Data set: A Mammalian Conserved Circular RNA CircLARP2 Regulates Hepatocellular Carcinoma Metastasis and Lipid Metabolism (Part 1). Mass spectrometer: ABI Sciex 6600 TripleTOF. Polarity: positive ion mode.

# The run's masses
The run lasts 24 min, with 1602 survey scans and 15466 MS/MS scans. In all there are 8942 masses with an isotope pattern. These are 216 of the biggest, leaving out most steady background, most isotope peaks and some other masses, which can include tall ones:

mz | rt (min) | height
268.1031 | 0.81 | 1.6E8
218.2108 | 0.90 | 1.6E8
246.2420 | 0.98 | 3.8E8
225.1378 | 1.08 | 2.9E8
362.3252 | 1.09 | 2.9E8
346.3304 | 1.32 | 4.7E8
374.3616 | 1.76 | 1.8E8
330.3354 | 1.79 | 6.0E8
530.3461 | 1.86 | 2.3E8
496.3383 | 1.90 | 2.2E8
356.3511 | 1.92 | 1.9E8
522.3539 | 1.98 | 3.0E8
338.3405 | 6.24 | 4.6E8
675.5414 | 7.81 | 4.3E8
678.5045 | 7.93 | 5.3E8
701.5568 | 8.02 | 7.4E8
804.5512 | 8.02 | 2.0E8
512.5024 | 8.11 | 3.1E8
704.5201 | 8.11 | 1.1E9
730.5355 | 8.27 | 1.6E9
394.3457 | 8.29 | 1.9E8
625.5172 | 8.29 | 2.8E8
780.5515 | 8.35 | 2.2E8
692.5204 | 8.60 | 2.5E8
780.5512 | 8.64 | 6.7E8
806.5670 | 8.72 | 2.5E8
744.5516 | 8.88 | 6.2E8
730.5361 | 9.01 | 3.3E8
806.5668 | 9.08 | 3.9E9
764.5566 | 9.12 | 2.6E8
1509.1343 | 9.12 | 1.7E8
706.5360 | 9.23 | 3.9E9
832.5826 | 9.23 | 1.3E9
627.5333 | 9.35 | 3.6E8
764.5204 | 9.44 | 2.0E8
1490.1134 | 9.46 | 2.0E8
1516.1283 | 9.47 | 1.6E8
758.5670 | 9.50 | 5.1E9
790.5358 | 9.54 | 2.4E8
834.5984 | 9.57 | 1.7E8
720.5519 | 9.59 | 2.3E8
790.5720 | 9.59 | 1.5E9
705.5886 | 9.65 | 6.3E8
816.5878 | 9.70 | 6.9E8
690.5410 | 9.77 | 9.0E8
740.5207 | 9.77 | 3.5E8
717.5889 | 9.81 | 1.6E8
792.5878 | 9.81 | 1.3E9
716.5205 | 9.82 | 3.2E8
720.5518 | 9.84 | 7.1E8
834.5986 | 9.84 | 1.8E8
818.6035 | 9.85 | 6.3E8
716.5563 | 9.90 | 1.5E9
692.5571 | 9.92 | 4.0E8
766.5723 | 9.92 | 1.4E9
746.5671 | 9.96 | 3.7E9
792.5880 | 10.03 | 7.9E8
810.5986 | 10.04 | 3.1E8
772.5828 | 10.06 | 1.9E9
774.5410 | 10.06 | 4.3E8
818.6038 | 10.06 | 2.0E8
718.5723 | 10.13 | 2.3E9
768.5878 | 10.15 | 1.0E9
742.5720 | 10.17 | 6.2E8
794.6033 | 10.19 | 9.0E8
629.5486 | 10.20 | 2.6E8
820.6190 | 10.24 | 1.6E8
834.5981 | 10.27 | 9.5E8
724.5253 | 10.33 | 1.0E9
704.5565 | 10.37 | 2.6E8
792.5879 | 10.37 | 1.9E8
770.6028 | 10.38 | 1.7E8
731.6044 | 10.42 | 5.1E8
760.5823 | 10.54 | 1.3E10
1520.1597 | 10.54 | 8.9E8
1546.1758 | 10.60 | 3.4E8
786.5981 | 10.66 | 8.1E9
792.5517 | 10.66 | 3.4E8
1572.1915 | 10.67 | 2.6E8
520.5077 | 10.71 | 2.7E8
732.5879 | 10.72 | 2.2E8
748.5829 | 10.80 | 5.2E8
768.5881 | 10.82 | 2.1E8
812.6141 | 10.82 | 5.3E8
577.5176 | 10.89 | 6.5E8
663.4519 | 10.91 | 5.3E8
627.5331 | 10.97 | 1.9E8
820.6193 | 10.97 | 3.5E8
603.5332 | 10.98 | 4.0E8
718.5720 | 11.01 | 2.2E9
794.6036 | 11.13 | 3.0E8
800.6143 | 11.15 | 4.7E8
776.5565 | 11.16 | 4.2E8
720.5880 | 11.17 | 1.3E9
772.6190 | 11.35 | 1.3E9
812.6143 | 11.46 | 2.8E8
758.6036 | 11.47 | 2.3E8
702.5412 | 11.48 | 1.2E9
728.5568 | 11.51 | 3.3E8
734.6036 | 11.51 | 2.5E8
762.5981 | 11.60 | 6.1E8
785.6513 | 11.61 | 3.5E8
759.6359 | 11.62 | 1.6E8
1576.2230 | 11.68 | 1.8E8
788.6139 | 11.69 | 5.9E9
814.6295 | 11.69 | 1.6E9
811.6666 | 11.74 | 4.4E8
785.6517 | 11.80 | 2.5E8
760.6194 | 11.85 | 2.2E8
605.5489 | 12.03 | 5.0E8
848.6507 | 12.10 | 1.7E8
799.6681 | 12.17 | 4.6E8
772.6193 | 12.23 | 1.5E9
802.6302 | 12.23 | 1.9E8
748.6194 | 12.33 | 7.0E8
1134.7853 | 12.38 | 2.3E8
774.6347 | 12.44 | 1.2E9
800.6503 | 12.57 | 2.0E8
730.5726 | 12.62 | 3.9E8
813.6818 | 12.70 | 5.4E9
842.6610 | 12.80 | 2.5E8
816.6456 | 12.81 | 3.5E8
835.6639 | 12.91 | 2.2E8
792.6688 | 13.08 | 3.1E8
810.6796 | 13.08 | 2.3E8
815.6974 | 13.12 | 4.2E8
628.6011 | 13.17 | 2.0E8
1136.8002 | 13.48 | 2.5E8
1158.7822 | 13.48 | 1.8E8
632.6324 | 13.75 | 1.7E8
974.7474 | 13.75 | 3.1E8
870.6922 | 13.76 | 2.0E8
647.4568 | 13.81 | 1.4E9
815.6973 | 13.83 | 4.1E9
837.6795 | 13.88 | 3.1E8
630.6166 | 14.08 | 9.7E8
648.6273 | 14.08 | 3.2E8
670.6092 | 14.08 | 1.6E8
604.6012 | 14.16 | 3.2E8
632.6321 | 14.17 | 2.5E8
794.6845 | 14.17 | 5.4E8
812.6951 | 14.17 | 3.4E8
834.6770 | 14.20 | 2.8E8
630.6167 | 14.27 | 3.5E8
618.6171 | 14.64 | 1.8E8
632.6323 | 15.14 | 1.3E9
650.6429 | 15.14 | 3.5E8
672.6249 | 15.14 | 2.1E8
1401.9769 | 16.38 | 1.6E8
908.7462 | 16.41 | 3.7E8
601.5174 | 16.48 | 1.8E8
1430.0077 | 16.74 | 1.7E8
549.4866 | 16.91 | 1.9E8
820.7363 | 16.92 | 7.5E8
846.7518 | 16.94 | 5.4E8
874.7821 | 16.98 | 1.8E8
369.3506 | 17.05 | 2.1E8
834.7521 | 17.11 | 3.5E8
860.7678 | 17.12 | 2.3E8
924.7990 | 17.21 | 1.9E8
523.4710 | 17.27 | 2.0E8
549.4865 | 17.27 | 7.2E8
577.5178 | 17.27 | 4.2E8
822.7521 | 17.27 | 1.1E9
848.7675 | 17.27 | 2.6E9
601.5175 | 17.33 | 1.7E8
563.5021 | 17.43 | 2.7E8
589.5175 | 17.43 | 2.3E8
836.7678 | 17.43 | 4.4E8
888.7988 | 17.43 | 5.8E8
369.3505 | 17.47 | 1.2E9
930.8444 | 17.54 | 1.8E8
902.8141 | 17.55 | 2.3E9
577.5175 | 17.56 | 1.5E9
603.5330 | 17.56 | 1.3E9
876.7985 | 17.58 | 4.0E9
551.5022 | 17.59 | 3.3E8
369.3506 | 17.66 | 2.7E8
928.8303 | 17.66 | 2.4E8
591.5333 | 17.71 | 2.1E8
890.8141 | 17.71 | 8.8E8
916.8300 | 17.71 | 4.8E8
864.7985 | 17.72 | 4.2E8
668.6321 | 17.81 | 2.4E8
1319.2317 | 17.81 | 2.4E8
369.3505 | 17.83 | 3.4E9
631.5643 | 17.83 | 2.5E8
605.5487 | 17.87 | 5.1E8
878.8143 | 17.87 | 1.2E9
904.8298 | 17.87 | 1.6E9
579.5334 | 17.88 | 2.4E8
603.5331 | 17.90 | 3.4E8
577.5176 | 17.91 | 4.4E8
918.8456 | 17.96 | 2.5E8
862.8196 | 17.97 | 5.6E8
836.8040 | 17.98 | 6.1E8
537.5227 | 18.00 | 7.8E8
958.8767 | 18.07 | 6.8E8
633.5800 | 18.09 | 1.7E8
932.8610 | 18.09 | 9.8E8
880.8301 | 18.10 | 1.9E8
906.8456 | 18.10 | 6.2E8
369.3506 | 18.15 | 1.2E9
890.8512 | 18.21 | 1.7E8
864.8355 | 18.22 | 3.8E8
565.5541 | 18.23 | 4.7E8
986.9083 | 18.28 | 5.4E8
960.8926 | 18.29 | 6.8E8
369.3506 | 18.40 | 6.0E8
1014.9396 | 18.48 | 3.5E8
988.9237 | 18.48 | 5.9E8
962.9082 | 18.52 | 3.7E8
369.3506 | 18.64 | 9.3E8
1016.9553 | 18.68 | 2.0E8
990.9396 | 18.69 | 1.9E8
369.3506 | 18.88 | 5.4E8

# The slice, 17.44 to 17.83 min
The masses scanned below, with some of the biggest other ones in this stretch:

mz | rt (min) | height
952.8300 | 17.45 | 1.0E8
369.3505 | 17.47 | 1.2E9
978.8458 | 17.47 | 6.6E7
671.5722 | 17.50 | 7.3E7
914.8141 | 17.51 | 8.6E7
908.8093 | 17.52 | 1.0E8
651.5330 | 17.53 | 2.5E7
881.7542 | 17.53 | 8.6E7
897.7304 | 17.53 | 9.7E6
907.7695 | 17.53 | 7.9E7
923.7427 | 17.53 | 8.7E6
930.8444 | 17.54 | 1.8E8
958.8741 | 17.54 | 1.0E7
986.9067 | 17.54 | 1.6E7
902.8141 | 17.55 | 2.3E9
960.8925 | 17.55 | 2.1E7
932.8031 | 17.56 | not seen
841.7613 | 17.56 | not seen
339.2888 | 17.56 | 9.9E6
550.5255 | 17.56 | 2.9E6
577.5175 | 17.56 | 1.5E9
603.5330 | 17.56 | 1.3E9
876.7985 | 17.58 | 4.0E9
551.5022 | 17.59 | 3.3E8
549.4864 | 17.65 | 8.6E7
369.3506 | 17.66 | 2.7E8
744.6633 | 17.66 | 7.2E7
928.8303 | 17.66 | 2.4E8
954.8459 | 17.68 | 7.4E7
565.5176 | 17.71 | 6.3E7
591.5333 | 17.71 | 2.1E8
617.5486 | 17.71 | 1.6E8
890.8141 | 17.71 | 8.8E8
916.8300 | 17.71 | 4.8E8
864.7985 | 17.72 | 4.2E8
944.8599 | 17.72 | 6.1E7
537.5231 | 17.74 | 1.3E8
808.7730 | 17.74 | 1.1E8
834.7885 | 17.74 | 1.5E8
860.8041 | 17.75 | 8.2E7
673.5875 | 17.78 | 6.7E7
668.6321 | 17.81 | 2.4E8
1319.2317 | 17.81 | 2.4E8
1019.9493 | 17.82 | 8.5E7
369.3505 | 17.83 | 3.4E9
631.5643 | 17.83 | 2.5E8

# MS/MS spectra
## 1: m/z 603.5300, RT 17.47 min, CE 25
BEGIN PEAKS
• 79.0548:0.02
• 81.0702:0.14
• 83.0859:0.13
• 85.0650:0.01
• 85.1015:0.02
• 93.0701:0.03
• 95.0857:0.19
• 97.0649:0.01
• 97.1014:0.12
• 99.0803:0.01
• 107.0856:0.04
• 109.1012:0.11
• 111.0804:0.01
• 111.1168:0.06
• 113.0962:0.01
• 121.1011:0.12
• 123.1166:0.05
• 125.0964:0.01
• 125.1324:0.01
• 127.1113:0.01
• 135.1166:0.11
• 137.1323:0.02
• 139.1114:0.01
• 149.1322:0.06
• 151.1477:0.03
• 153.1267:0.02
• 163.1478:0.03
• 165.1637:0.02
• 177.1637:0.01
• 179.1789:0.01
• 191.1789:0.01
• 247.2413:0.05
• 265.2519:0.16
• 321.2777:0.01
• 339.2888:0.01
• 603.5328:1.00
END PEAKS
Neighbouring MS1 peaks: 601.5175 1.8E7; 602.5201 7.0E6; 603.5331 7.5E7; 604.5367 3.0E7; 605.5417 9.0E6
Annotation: Fragments with one fitting formula: 165.1637 C12H21+, 163.1478 C12H19+, 151.1477 C11H19+, 149.1322 C11H17+, 139.1114 C9H15O+, 137.1323 C10H17+, 135.1166 C10H15+, 125.1324 C9H17+, 123.1166 C9H15+, 121.1011 C9H13+, 113.0962 C7H13O+, 111.1168 C8H15+, 111.0804 C7H11O+, 109.1012 C8H13+, 107.0856 C8H11+, 97.1014 C7H13+, 97.0649 C6H9O+, 95.0857 C7H11+, 93.0701 C7H9+, 85.1015 C6H13+, 83.0859 C6H11+, 81.0702 C6H9+, 79.0548 C6H7+. Candidate ion formulas, none certain: C34H71N2O6+, score 0.44.

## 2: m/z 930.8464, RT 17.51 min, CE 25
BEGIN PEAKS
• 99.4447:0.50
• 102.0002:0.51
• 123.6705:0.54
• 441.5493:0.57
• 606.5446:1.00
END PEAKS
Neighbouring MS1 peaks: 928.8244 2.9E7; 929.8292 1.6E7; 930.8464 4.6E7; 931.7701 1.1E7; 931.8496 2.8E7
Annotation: Ion formula probably C59H112NO6+. This scan alone may not settle the call.

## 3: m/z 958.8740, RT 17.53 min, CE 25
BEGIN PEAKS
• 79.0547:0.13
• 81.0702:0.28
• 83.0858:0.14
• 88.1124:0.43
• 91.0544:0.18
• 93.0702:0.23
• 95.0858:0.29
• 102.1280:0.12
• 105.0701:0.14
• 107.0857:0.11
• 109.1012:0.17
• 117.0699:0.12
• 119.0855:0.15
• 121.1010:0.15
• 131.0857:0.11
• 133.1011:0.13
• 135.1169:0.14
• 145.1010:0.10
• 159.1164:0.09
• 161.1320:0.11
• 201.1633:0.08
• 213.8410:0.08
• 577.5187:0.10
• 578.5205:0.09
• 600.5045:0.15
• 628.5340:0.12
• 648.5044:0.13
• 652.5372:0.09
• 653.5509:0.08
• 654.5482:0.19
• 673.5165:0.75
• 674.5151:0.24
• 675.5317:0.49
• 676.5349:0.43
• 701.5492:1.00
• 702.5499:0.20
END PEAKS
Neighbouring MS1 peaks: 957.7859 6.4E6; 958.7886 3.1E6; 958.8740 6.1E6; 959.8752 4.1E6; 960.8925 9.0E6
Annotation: Ion formula probably C61H116NO6+.

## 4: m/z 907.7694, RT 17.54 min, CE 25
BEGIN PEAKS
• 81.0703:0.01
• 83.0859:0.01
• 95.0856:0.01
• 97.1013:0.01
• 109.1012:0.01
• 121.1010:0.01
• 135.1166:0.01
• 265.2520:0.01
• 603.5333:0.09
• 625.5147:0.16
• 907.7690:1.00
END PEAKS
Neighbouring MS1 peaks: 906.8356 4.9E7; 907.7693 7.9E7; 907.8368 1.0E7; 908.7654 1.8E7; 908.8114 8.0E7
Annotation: Level 3: C57H104O6 | [M+Na]+ | TG 54:3 or isomer.
Peaks:
m/z 81.0703 C6H9+
m/z 83.0859 C6H11+
m/z 95.0856 C7H11+
m/z 97.1013 C7H13+
m/z 109.1012 C8H13+
m/z 121.1010 C9H13+
m/z 135.1166 C10H15+
m/z 265.2520 C18H33O+
m/z 907.7690 C57H104NaO6+ precursor

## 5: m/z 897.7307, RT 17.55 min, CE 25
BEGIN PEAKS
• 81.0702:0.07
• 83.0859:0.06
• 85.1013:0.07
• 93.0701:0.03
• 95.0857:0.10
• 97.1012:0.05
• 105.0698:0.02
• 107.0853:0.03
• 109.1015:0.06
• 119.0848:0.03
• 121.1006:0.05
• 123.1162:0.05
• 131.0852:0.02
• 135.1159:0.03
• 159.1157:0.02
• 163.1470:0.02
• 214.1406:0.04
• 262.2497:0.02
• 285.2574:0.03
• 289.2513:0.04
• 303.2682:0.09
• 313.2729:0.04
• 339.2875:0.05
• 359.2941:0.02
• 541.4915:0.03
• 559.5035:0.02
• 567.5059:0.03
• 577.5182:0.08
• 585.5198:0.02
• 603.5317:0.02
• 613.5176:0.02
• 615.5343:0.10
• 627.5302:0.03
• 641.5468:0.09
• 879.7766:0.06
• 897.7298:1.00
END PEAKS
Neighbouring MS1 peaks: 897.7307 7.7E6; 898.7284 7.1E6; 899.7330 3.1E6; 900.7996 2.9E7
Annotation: Ion formula probably C55H102KO6+.
Peaks:
m/z 81.0702 C6H9+
m/z 83.0859 C6H11+
m/z 85.1013 C6H13+
m/z 93.0701 C7H9+
m/z 95.0857 C7H11+
m/z 97.1012 C7H13+
m/z 105.0698 C8H9+
m/z 107.0853 C8H11+
m/z 109.1015 C8H13+
m/z 119.0848 C9H11+
m/z 121.1006 C9H13+
m/z 123.1162 C9H15+
m/z 131.0852 C10H11+
m/z 285.2574 C21H33+
m/z 303.2682 C21H35O+
m/z 313.2729 C19H37O3+
m/z 359.2941 C24H39O2+
m/z 577.5182 C37H69O4+
m/z 613.5176 C40H69O4+
m/z 615.5343 C40H71O4+
m/z 897.7298 C55H102KO6+ precursor

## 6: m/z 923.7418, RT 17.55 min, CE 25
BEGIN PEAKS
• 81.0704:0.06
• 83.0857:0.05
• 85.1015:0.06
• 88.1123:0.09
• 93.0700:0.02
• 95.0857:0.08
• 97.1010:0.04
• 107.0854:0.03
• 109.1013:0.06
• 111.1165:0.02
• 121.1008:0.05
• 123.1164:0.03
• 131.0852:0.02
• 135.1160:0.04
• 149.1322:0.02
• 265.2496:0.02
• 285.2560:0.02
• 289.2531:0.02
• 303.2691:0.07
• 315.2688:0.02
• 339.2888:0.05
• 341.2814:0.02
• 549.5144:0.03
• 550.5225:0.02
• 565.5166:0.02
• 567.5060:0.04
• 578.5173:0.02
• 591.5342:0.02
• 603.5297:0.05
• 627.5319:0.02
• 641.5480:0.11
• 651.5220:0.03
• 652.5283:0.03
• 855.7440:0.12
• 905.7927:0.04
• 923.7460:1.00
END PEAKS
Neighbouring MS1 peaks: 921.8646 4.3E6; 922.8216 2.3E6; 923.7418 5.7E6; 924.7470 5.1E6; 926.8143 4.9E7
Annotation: Elutes with scan 4, and the two masses fit one molecule, C57H104O6, as [M+Na]+ there and [M+K]+ here. The ion is then C57H104KO6+.
Peaks:
m/z 81.0704 C6H9+
m/z 83.0857 C6H11+
m/z 85.1015 C6H13+
m/z 93.0700 C7H9+
m/z 95.0857 C7H11+
m/z 97.1010 C7H13+
m/z 107.0854 C8H11+
m/z 109.1013 C8H13+
m/z 111.1165 C8H15+
m/z 121.1008 C9H13+
m/z 123.1164 C9H15+
m/z 131.0852 C10H11+
m/z 135.1160 C10H15+
m/z 149.1322 C11H17+
m/z 289.2531 C20H33O+
m/z 303.2691 C21H35O+
m/z 315.2688 C22H35O+
m/z 339.2888 C21H39O3+
m/z 578.5173 C39H71K+•
m/z 591.5342 C38H71O4+
m/z 855.7440 C55H99O6+
m/z 923.7460 C57H104KO6+ precursor

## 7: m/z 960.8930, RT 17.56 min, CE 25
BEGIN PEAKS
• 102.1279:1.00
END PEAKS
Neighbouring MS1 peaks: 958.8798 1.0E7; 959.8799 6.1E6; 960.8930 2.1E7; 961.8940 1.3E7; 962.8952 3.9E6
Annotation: Ion formula probably C61H118NO6+. Confidence 0.59.

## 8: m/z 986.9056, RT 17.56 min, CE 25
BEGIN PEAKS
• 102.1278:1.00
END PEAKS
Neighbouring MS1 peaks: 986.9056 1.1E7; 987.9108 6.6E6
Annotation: Ion formula probably C63H120NO6+. Confidence 0.83. Likely class: Glycerolipids.

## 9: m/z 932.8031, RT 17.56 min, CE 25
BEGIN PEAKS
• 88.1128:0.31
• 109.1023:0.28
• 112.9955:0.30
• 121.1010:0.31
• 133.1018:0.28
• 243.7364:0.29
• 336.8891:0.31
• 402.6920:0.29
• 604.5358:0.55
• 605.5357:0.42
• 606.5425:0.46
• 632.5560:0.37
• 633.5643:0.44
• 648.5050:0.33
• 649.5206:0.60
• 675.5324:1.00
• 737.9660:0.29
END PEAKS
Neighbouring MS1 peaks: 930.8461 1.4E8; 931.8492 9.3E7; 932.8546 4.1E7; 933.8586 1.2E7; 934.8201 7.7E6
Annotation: Ion formula probably C59H107NNaO5+. This ion alone may not settle the call.

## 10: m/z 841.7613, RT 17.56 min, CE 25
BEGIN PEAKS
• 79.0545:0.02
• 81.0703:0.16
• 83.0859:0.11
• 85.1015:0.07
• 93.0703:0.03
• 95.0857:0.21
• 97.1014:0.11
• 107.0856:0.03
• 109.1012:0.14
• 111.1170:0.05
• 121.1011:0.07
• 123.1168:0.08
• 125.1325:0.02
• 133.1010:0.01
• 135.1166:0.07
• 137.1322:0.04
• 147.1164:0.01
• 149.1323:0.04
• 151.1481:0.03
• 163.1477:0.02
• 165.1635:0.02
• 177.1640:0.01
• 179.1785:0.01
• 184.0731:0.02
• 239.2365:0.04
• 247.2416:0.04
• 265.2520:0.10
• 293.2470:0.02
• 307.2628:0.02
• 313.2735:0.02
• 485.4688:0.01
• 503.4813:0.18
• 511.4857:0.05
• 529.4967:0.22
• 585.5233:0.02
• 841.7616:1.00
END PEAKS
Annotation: Ion formula probably C55H101O5+. This ion alone may not settle the call. Confidence 0.76.
Peaks:
m/z 79.0545 C6H7+
m/z 81.0703 C6H9+
m/z 83.0859 C6H11+
m/z 85.1015 C6H13+
m/z 93.0703 C7H9+
m/z 95.0857 C7H11+
m/z 97.1014 C7H13+
m/z 107.0856 C8H11+
m/z 109.1012 C8H13+
m/z 111.1170 C8H15+
m/z 121.1011 C9H13+
m/z 123.1168 C9H15+
m/z 125.1325 C9H17+
m/z 133.1010 C10H13+
m/z 135.1166 C10H15+
m/z 137.1322 C10H17+
m/z 147.1164 C11H15+
m/z 149.1323 C11H17+
m/z 151.1481 C11H19+
m/z 163.1477 C12H19+
m/z 165.1635 C12H21+
m/z 177.1640 C13H21+
m/z 239.2365 C16H31O+
m/z 247.2416 C18H31+
m/z 265.2520 C18H33O+
m/z 293.2470 C19H33O2+
m/z 307.2628 C20H35O2+
m/z 313.2735 C19H37O3+
m/z 503.4813 C34H63O2+
m/z 529.4967 C36H65O2+
m/z 585.5233 C39H69O3+
m/z 841.7616 C55H101O5+ precursor

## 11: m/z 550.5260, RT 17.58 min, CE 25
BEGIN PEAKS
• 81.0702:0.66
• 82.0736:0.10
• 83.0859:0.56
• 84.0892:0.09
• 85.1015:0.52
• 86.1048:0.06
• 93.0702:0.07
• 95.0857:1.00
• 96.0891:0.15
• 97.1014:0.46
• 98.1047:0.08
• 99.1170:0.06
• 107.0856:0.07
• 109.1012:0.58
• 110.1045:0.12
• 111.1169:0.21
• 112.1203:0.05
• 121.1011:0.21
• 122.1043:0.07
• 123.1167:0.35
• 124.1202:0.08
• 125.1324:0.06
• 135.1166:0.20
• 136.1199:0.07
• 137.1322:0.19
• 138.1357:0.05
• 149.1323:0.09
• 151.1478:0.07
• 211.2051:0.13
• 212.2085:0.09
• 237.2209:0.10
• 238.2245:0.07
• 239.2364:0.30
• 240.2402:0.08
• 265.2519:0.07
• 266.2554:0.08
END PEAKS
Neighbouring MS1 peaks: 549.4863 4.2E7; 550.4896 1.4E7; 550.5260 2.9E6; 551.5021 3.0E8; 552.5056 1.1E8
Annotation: Fragments with one fitting formula: 151.1478 C11H19+, 149.1323 C11H17+, 137.1322 C10H17+, 135.1166 C10H15+, 125.1324 C9H17+, 123.1167 C9H15+, 121.1011 C9H13+, 111.1169 C8H15+, 109.1012 C8H13+, 107.0856 C8H11+, 99.1170 C7H15+, 97.1014 C7H13+, 95.0857 C7H11+, 93.0702 C7H9+, 85.1015 C6H13+, 83.0859 C6H11+, 81.0702 C6H9+. The spectrum may be mixed.

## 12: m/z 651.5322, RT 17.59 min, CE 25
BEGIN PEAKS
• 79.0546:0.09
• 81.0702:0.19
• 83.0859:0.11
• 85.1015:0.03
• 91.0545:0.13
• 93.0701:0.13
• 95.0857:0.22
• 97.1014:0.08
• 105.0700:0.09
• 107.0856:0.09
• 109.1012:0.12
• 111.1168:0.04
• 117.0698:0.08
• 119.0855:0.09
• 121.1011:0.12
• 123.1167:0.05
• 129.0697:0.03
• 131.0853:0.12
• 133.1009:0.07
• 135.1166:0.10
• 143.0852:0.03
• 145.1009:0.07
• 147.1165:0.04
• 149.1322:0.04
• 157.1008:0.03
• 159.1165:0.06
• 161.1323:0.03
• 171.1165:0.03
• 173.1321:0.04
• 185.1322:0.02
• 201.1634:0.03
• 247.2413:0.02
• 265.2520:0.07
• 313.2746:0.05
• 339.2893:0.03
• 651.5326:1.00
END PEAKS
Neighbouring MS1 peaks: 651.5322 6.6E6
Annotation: Ion formula probably C43H71O4+.
Peaks:
m/z 79.0546 C6H7+
m/z 81.0702 C6H9+
m/z 83.0859 C6H11+
m/z 85.1015 C6H13+
m/z 91.0545 C7H7+
m/z 93.0701 C7H9+
m/z 95.0857 C7H11+
m/z 97.1014 C7H13+
m/z 105.0700 C8H9+
m/z 107.0856 C8H11+
m/z 109.1012 C8H13+
m/z 111.1168 C8H15+
m/z 117.0698 C9H9+
m/z 119.0855 C9H11+
m/z 121.1011 C9H13+
m/z 123.1167 C9H15+
m/z 129.0697 C10H9+
m/z 131.0853 C10H11+
m/z 133.1009 C10H13+
m/z 135.1166 C10H15+
m/z 143.0852 C11H11+
m/z 145.1009 C11H13+
m/z 147.1165 C11H15+
m/z 149.1322 C11H17+
m/z 157.1008 C12H13+
m/z 159.1165 C12H15+
m/z 161.1323 C12H17+
m/z 171.1165 C13H15+
m/z 173.1321 C13H17+
m/z 185.1322 C14H17+
m/z 201.1634 C15H21+
m/z 247.2413 C18H31+
m/z 265.2520 C18H33O+
m/z 313.2746 C19H37O3+
m/z 339.2893 C21H39O3+
m/z 651.5326 C43H71O4+ precursor

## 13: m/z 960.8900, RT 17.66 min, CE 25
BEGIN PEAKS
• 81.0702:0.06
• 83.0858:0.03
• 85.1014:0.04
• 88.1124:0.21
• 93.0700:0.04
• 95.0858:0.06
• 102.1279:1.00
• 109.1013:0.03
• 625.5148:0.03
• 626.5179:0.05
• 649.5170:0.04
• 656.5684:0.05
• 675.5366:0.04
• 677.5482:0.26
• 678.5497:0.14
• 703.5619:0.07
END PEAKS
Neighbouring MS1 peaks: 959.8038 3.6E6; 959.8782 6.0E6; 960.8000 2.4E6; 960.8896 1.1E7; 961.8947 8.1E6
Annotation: Ion formula probably C61H118NO6+. This scan alone may not settle the call. Confidence 0.87.
Peaks:
m/z 81.0702 C6H9+
m/z 85.1014 C6H13+
m/z 95.0858 C7H11+

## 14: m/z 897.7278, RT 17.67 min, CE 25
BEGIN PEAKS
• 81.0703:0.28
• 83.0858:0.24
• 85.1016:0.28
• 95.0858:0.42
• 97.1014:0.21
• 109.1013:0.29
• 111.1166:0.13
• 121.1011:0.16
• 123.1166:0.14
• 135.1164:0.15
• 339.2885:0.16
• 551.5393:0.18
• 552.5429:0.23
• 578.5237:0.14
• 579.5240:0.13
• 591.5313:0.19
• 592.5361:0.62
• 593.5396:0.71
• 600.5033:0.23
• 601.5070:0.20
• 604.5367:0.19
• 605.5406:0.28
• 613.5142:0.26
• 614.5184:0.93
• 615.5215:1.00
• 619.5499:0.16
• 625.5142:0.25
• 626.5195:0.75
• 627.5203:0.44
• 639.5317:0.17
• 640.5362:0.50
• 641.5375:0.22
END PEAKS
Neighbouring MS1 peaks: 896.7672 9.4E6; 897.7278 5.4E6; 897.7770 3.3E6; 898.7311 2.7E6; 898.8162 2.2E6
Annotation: The ion is C55H102KO6+. This ion alone may not settle the call.

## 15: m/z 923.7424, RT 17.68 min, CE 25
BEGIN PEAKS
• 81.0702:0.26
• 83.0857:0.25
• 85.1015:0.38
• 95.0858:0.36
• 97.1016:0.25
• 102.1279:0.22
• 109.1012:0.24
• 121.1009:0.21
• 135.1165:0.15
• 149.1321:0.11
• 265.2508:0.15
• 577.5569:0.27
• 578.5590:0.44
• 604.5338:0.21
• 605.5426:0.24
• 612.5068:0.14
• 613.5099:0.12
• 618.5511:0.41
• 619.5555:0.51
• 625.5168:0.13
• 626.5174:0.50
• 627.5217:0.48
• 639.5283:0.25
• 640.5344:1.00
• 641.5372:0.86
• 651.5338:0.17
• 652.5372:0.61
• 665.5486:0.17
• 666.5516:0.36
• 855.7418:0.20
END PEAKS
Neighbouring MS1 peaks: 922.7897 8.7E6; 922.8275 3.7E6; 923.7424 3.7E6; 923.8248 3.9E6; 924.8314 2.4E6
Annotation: Elutes with scan 4, and together they fit one molecule, C57H104O6, as [M+Na]+ there and [M+K]+ here. That would make the ion C57H104KO6+.

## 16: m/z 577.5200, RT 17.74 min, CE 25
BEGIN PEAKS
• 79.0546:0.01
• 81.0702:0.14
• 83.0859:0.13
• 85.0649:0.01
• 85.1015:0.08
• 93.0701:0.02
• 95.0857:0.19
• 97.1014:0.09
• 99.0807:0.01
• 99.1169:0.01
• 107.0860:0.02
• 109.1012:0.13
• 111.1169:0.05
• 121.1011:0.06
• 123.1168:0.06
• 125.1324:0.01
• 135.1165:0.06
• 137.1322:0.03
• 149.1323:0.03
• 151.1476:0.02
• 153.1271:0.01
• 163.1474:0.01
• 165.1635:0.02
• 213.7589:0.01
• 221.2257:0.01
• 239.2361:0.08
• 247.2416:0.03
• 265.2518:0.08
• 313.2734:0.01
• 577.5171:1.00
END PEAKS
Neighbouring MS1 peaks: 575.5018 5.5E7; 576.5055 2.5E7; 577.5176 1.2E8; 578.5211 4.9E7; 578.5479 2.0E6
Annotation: The ion is C37H69O4+. Confidence 1.00. Likely class: Glycerolipids.
Peaks:
m/z 79.0546 C6H7+
m/z 81.0702 C6H9+
m/z 83.0859 C6H11+
m/z 85.0649 C5H9O+
m/z 85.1015 C6H13+
m/z 93.0701 C7H9+
m/z 95.0857 C7H11+
m/z 97.1014 C7H13+
m/z 99.1169 C7H15+
m/z 107.0860 C8H11+
m/z 109.1012 C8H13+
m/z 111.1169 C8H15+
m/z 121.1011 C9H13+
m/z 123.1168 C9H15+
m/z 125.1324 C9H17+
m/z 135.1165 C10H15+
m/z 137.1322 C10H17+
m/z 149.1323 C11H17+
m/z 151.1476 C11H19+
m/z 153.1271 C10H17O+
m/z 163.1474 C12H19+
m/z 165.1635 C12H21+
m/z 239.2361 C16H31O+
m/z 247.2416 C18H31+
m/z 265.2518 C18H33O+
m/z 313.2734 C19H37O3+
m/z 577.5171 C37H69O4+ precursor

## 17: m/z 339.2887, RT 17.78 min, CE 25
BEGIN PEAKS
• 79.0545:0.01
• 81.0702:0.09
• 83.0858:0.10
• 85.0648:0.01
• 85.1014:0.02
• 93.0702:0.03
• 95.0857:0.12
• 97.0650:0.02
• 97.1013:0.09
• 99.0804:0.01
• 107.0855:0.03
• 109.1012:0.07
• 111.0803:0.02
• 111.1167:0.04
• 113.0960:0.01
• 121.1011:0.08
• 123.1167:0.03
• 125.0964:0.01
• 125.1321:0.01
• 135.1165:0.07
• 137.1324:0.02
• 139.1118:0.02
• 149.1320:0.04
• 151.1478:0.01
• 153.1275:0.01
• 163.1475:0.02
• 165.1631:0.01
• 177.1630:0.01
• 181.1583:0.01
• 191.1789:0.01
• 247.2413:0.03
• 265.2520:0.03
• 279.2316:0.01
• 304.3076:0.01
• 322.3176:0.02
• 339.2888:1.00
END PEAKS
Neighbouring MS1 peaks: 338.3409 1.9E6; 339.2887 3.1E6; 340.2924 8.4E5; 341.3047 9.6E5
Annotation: The ion is C21H39O3+. Confidence 1.00. Likely class: Glycerolipids. Possibly formed in the source.
Peaks:
m/z 79.0545 C6H7+
m/z 81.0702 C6H9+
m/z 83.0858 C6H11+
m/z 85.0648 C5H9O+
m/z 85.1014 C6H13+
m/z 93.0702 C7H9+
m/z 95.0857 C7H11+
m/z 97.0650 C6H9O+
m/z 97.1013 C7H13+
m/z 99.0804 C6H11O+
m/z 107.0855 C8H11+
m/z 109.1012 C8H13+
m/z 111.0803 C7H11O+
m/z 111.1167 C8H15+
m/z 113.0960 C7H13O+
m/z 121.1011 C9H13+
m/z 123.1167 C9H15+
m/z 125.0964 C8H13O+
m/z 125.1321 C9H17+
m/z 135.1165 C10H15+
m/z 137.1324 C10H17+
m/z 139.1118 C9H15O+
m/z 149.1320 C11H17+
m/z 151.1478 C11H19+
m/z 153.1275 C10H17O+
m/z 163.1475 C12H19+
m/z 165.1631 C12H21+
m/z 177.1630 C13H21+
m/z 181.1583 C12H21O+
m/z 191.1789 C14H23+
m/z 247.2413 C18H31+
m/z 265.2520 C18H33O+
m/z 279.2316 C18H31O2+
m/z 339.2888 C21H39O3+ precursor

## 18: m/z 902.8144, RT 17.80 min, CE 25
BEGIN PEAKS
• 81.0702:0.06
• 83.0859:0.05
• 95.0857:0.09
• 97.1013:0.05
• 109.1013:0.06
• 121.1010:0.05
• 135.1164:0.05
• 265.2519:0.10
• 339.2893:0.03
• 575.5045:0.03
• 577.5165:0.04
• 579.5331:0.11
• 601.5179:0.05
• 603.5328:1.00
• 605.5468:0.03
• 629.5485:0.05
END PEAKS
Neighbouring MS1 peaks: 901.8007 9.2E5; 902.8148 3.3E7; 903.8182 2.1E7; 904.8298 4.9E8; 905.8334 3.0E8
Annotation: This mass peaks at the same time as that of scan 4, and the two masses fit one molecule, C57H104O6, as [M+Na]+ there and [M+NH4]+ here. Level 3: TG 54:3 | C57H104O6 | [M+NH4]+.
Peaks:
m/z 81.0702 C6H9+
m/z 83.0859 C6H11+
m/z 95.0857 C7H11+
m/z 97.1013 C7H13+
m/z 109.1013 C8H13+
m/z 121.1010 C9H13+
m/z 135.1164 C10H15+
m/z 265.2519 C18H33O+
m/z 579.5331 C37H71O4+
m/z 601.5179 C39H69O4+
m/z 629.5485 C41H73O4+

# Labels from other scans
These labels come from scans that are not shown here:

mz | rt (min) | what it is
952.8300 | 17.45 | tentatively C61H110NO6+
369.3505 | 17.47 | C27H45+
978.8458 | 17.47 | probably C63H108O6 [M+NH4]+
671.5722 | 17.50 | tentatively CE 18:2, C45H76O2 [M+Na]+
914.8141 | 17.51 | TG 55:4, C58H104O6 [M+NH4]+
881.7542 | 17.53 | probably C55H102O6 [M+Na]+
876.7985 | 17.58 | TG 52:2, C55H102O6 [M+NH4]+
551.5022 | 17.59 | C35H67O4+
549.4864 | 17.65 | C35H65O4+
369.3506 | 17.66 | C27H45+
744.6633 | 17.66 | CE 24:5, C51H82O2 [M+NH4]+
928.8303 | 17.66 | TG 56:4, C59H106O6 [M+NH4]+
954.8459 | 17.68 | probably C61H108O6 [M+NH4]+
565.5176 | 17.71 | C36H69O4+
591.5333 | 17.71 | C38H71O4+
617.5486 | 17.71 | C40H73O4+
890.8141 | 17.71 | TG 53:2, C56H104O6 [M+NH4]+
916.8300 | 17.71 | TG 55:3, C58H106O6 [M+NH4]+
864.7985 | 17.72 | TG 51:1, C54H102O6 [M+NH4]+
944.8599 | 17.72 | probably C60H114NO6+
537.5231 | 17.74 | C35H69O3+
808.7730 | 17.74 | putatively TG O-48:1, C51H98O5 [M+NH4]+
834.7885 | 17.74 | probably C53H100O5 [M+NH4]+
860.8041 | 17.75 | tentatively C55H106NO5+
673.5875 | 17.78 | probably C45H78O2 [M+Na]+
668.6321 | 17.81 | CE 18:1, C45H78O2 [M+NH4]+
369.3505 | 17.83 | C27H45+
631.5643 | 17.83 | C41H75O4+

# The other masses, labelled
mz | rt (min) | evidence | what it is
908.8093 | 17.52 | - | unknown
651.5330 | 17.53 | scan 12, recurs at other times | tentatively C43H71O4+ (perhaps background, or a peak's tail)
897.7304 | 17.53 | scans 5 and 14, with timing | probably [M+K]+ of the molecule that gives 881.7542 (C55H102O6)
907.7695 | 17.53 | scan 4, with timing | probably [M+Na]+ of the molecule that gives 902.8141 (TG 54:3)
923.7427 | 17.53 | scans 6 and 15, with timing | probably [M+K]+ of the molecule that gives 902.8141 (TG 54:3)
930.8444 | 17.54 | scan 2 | tentatively C59H112NO6+
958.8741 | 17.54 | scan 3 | tentatively C61H116NO6+
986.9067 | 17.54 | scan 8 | tentatively C63H120NO6+
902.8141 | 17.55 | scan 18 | TG 54:3, C57H104O6 [M+NH4]+
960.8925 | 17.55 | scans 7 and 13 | tentatively C61H118NO6+
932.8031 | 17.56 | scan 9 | tentatively C59H107NNaO5+ (not in the survey scan, so doubtful)
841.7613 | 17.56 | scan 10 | tentatively C55H101O5+ (not in the survey scan, so doubtful)
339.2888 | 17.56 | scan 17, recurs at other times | C21H39O3+ (perhaps background, or a peak's tail)
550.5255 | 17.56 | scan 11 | unknown
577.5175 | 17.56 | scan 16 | C37H69O4+
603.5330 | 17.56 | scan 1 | unknown
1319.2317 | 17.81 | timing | probably [2M+NH4]+ of the molecule that gives 668.6321 (CE 18:1)
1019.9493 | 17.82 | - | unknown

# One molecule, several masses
- At 17.53 min, 2 masses probably come from one molecule, C55H102O6: 881.7542 [M+Na]+ and 897.7304 [M+K]+.
- At 17.55 min, 3 masses probably come from one molecule, TG 54:3 (C57H104O6): 902.8141 [M+NH4]+, 907.7695 [M+Na]+ and 923.7427 [M+K]+.
- At 17.81 min, 2 masses probably come from one molecule, CE 18:1 (C45H78O2): 668.6321 [M+NH4]+ and 1319.2317 [2M+NH4]+.